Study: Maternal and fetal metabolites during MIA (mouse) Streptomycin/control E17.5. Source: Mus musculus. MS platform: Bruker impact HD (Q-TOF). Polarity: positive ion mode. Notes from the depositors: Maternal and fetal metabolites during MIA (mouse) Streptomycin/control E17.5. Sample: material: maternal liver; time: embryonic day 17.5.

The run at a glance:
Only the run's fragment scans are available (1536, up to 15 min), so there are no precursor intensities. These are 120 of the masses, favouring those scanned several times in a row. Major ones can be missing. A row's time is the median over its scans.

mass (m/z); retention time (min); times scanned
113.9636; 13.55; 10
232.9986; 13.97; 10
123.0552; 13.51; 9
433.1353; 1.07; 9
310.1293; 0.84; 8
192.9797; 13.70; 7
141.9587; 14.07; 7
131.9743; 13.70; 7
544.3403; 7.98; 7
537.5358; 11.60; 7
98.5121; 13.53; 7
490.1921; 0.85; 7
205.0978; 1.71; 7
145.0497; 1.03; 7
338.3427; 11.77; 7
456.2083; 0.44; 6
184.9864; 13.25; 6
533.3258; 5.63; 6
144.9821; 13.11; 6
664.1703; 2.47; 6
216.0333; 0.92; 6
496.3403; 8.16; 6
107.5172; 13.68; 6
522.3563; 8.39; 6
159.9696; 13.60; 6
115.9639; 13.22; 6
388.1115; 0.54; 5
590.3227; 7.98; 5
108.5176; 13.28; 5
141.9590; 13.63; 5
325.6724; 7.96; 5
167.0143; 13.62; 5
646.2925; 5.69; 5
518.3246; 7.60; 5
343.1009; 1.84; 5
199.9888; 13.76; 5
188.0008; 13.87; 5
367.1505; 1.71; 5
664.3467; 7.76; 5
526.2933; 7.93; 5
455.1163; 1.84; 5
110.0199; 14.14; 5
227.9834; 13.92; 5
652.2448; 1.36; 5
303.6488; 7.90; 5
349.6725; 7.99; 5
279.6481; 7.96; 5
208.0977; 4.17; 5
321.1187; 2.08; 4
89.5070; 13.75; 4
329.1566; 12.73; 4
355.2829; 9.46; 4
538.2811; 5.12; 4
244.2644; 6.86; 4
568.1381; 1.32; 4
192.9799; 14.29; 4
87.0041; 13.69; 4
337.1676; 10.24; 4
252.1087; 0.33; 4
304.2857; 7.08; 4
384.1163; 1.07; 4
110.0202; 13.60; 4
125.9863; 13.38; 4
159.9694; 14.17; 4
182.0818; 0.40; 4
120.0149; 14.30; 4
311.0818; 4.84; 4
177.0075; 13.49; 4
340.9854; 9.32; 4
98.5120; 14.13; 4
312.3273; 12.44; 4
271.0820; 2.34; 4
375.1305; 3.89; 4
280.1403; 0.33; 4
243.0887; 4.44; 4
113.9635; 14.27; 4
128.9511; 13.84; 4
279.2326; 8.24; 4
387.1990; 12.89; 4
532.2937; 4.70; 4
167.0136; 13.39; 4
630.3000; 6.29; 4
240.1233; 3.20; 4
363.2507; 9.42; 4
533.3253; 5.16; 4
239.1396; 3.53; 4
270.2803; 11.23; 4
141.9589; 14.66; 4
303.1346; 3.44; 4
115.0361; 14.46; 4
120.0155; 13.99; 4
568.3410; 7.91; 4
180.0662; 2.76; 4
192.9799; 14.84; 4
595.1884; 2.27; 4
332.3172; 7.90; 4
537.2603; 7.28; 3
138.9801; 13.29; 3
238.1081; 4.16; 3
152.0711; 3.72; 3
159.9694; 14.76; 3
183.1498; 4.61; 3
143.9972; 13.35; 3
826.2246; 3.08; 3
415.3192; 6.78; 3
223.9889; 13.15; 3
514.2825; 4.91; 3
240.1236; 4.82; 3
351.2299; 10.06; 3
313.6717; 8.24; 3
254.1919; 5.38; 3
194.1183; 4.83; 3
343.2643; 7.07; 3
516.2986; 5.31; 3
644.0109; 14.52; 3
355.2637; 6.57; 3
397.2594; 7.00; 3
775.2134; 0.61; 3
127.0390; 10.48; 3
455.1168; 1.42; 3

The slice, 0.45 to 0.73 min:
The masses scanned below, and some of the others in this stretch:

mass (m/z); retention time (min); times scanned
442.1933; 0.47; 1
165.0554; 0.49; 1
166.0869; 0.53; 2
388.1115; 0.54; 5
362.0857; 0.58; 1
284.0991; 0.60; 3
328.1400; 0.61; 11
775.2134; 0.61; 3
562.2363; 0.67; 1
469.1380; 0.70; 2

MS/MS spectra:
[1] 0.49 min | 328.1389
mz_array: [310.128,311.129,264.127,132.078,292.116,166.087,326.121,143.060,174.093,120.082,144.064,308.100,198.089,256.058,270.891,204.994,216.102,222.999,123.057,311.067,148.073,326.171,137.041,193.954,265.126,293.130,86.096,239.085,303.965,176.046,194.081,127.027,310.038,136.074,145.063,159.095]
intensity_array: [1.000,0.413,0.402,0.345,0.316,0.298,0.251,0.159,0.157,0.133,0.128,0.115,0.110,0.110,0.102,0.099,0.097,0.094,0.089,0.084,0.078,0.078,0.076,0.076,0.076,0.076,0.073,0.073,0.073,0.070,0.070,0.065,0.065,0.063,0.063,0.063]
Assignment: C15H22NO7+; most likely C15H21NO7 as [M+H]+. No structure assigned. Confidence 0.72.
Peak formulas, by exact mass:
86.096 C5H12N+
120.082 C8H10N+
166.087 C9H12NO2+ (loss of C6H10O5)
174.093 C11H12NO+ (loss of C4H10O6)
194.081 C10H12NO3+ (loss of C5H10O4)
216.102 C13H14NO2+
310.128 C15H20NO6+ (loss of H2O)

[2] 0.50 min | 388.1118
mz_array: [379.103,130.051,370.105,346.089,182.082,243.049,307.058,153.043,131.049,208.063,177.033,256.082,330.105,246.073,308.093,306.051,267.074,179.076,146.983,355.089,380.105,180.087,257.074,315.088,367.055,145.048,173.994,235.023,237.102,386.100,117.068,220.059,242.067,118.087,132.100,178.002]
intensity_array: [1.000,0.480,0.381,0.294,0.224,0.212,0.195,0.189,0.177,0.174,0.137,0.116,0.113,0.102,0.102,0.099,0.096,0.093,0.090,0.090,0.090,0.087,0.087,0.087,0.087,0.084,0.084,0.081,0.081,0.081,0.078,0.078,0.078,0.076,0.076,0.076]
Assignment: By mass alone: 130.051 C5H8NO3+, 118.087 C5H12NO2+. No confident formula. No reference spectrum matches.

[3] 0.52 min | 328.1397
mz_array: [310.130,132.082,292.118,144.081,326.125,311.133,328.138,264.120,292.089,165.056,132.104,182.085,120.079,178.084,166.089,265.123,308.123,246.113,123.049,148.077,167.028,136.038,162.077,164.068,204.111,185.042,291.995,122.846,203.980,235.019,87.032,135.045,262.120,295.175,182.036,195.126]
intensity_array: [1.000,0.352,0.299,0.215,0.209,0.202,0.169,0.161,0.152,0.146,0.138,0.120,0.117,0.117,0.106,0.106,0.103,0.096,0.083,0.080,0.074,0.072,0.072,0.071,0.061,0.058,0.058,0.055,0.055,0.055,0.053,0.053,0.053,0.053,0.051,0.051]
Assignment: Composition C15H22NO7+; not identified further. Confidence 0.96.
Peak formulas, by exact mass:
132.082 C9H10N+ (loss of C6H12O7)
135.045 C8H7O2+ (loss of C7H15NO5)
144.081 C10H10N+ (loss of C5H12O7)
148.077 C9H10NO+ (loss of C6H12O6)
162.077 C6H12NO4+ (loss of C9H10O3)
165.056 C9H9O3+ (loss of C6H13NO4)
246.113 C14H16NO3+
292.118 C15H18NO5+ (loss of 2 H2O)
310.130 C15H20NO6+ (loss of H2O)
328.138 precursor

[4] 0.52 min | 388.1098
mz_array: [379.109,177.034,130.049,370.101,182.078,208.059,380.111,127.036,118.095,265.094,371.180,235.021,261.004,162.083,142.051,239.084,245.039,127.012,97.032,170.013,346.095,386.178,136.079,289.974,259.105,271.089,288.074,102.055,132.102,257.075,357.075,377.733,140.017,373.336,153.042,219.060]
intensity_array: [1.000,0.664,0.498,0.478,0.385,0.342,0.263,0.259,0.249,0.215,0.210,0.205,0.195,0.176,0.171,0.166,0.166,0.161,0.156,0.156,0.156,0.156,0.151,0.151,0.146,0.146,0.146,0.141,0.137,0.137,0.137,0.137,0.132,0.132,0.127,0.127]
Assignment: Neutral losses: H2O to 370.101. By mass alone: 102.055 C4H8NO2+. No confident formula. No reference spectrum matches.

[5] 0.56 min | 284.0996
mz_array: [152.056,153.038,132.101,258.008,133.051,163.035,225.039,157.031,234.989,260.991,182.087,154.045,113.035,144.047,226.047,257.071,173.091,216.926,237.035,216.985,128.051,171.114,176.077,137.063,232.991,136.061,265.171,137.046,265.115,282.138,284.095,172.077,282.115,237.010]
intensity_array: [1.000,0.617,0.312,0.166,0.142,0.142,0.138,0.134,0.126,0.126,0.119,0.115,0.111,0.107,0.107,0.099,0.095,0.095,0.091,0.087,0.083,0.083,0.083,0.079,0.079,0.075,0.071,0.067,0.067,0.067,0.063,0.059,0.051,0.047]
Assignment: C10H14N5O5+; most likely C10H13N5O5 as [M+H]+. No structure assigned. Confidence 0.86. Likely class: Purine nucleosides.
Ranked candidates for C10H13N5O5 [M+H]+:
Guanosine, Nc1nc2c(ncn2C2OC(CO)C(O)C2O)c(=O)[nH]1: 0.10
Nc1nc2c(ncn2CC2OC(O)C(O)C2O)c(=O)[nH]1: 0.06
Nc1c2ncn(C3OC(CO)C(O)C3O)c2nc[n+]1[O-]: 0.04
none of these: 0.80
Peak formulas, by exact mass:
113.035 C4H5N2O2+ (loss of C6H9N3O3)
152.056 C4H10NO5+ (loss of C6H4N4)
163.035 C4H7N2O5+ (loss of C6H7N3)
226.047 C8H8N3O5+ (loss of C2H6N2)

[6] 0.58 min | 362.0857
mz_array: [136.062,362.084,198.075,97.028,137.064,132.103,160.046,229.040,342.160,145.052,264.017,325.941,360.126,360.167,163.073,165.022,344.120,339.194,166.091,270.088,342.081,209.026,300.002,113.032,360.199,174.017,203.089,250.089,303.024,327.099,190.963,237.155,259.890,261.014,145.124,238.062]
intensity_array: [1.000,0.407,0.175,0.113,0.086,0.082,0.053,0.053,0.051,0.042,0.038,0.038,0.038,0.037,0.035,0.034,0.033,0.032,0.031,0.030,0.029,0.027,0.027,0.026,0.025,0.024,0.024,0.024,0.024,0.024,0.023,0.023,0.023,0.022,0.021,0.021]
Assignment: C11H17N5O7P+; most likely C11H16N5O7P as [M+H]+. No structure assigned. A better scan would help confirm this. Confidence 0.73.
Peak formulas, by exact mass:
97.028 C5H5O2+
132.103 C6H14NO2+
229.040 C8H10N2O4P+ (loss of C3H7N3O3)
362.084 precursor

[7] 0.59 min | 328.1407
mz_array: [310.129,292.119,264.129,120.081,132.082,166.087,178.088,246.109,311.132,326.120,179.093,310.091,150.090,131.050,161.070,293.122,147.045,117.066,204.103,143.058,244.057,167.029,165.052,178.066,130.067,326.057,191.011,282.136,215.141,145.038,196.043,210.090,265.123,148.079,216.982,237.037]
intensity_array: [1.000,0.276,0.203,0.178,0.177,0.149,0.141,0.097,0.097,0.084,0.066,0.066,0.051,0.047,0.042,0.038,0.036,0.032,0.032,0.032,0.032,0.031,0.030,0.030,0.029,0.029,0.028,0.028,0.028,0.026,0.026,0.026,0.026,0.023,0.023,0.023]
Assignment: C15H22NO7+; most likely C15H21NO7 as [M+H]+. No structure assigned. Confidence 0.95. Likely class: Carboxylic acids and derivatives.
Peak formulas, by exact mass:
120.081 C8H10N+
131.050 C9H7O+ (loss of C6H15NO6)
132.082 C9H10N+ (loss of C6H12O7)
166.087 C9H12NO2+ (loss of C6H10O5)
178.088 C10H12NO2+ (loss of C5H10O5)
292.119 C15H18NO5+ (loss of 2 H2O)
310.129 C15H20NO6+ (loss of H2O)

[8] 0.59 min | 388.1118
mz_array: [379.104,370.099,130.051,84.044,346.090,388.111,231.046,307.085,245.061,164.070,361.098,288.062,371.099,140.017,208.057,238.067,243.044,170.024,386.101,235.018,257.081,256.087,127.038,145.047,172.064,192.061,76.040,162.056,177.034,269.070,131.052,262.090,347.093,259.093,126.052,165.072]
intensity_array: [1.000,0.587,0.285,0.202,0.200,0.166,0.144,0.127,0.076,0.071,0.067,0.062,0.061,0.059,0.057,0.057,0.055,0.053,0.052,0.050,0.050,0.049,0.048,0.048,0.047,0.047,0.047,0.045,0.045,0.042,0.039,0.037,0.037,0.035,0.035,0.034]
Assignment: By mass alone: 130.051 C5H8NO3+, 84.044 C4H6NO+. Commonly read as 84.044 (glutamate or glutamine fragment), though other structures fit. No confident formula. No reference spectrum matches.

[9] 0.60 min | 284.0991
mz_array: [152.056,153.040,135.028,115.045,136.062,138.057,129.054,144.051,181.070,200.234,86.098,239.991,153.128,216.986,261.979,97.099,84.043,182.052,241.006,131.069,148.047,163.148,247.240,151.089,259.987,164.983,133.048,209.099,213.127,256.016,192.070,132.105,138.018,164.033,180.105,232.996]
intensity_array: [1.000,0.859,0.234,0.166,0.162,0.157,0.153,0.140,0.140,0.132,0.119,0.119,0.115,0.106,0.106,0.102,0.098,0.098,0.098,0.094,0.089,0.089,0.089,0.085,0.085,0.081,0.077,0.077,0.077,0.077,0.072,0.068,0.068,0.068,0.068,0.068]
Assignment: C10H14N5O5+; most likely C10H13N5O5 as [M+H]+. No structure assigned. Confidence 0.90. Likely class: Purine nucleosides.
Ranked candidates for C10H13N5O5 [M+H]+:
Guanosine, Nc1nc2c(ncn2C2OC(CO)C(O)C2O)c(=O)[nH]1: 0.22
7-beta-Ribofuranosylguanine, Nc1nc2ncn(C3OC(CO)C(O)C3O)c2c(=O)[nH]1: 0.04
Nc1nc2c(ncn2CC2OC(O)C(O)C2O)c(=O)[nH]1: 0.04
none of these: 0.70
Peak formulas, by exact mass:
138.018 C6H4NO3+ (loss of C4H10N4O2)
153.040 C5H5N4O2+ (loss of C5H9NO3)

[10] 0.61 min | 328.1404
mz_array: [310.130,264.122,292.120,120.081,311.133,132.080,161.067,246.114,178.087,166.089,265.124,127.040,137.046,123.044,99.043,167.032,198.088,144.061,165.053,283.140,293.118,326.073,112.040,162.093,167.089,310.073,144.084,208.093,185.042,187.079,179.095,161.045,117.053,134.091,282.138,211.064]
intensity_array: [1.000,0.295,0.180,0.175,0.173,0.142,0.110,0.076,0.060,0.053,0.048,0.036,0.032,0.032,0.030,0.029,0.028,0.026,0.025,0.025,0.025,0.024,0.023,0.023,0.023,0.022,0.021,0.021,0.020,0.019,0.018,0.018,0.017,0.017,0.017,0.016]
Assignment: C15H22NO7+; most likely C15H21NO7 as [M+H]+. No structure assigned. Confidence 0.96. Likely class: Carboxylic acids and derivatives.
Peak formulas, by exact mass:
120.081 C8H10N+
132.080 C9H10N+ (loss of C6H12O7)
178.087 C10H12NO2+ (loss of C5H10O5)
246.114 C14H16NO3+
264.122 C14H18NO4+ (loss of CH2O2 + H2O)
292.120 C15H18NO5+ (loss of 2 H2O)
310.130 C15H20NO6+ (loss of H2O)

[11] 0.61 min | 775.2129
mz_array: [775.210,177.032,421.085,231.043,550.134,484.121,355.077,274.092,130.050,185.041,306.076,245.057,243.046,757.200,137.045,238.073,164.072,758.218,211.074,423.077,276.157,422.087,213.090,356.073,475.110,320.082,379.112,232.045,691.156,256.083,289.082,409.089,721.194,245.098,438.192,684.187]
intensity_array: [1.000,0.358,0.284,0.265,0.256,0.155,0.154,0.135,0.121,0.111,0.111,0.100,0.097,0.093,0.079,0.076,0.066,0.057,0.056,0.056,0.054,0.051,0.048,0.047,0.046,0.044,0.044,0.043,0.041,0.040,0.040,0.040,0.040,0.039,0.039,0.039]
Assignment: Neutral losses: H2O to 757.200. By mass alone: 130.050 C5H8NO3+. No confident formula. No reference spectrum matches.

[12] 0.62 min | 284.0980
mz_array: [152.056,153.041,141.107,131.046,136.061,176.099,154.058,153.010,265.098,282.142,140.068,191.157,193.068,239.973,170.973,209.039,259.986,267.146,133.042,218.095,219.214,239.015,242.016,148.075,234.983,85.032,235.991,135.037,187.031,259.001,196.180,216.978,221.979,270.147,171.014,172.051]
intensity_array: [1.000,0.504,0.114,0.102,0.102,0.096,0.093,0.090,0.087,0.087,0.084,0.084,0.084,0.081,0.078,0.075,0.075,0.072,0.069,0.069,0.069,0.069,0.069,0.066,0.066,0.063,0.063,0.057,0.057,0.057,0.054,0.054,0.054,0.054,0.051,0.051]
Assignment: Best ion formula, uncertain: C10H14N5O5+. Confidence 0.68.
Ranked candidates for C10H13N5O5 [M+H]+:
Guanosine, Nc1nc2c(ncn2C2OC(CO)C(O)C2O)c(=O)[nH]1: 0.19
Crotonoside, Nc1nc(O)nc2c1ncn2C1OC(CO)C(O)C1O: 0.03
none of these: 0.78
Peak formulas, by exact mass:
131.046 C4H7N2O3+ (loss of C6H7N3O2)
152.056 C4H10NO5+ (loss of C6H4N4)
153.041 C5H5N4O2+ (loss of C5H9NO3)
171.014 C4H3N4O4+ (loss of C6H11NO)
172.051 C9H6N3O+

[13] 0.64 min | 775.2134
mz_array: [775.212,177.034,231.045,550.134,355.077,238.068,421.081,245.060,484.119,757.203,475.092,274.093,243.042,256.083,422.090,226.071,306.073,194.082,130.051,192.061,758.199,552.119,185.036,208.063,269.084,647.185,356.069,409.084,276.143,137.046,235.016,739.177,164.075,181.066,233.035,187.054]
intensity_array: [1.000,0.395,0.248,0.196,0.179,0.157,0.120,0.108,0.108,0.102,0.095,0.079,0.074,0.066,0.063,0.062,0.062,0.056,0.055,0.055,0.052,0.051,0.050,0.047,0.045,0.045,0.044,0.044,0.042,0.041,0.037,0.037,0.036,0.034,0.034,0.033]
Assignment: Best ion formula, uncertain: C26H43N6O17S2+. Confidence 0.59.
Ranked candidates for C26H42N6O17S2 [M+H]+:
NC(CCC(=O)NC(CSSCC(NC(=O)CCC(NCC(=O)C(O)C(O)C(O)CO)C(=O)O)C(=O)NCC(=O)O)C(=O)NCC(=O)O)C(=O)O (in silico): 0.17
none of these: 0.83
Peak formulas, by exact mass:
130.051 C5H8NO3+
164.075 C6H14NO2S+
194.082 C10H12NO3+
757.203 C26H41N6O16S2+ (loss of H2O)
775.212 precursor

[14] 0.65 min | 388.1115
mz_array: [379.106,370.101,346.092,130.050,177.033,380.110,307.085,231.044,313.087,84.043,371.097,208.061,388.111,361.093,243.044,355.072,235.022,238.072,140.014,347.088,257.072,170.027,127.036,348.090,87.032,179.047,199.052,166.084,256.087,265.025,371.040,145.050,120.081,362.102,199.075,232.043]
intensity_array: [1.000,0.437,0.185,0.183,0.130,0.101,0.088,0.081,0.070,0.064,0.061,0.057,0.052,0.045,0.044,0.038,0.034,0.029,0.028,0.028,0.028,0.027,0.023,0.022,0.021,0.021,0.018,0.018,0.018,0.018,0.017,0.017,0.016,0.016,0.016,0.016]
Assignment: Neutral losses: H2O to 370.101. By mass alone: 130.050 C5H8NO3+. No confident formula. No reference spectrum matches.

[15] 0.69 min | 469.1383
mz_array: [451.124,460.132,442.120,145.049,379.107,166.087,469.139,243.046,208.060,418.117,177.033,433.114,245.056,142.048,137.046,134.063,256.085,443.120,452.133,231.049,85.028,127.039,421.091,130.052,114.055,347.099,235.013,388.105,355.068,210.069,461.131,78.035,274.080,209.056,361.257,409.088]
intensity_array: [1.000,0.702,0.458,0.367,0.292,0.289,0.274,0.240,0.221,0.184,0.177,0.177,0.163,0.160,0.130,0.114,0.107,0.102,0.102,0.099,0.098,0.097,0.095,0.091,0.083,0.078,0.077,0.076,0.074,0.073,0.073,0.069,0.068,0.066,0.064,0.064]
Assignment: By mass alone: 114.055 C5H8NO2+, 78.035 C5H4N+. No confident formula. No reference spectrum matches.

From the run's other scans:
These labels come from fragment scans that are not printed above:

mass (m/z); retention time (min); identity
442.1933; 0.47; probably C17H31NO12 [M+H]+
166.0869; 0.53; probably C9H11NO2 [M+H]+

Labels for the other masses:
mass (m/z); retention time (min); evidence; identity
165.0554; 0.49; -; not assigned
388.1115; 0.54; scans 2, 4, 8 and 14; not assigned
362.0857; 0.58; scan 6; probably C11H16N5O7P [M+H]+
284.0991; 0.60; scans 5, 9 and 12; probably C10H13N5O5 [M+H]+
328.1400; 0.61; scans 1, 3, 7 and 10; probably C15H21NO7 [M+H]+
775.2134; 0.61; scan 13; tentatively C26H43N6O17S2+
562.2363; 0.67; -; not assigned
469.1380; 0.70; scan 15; not assigned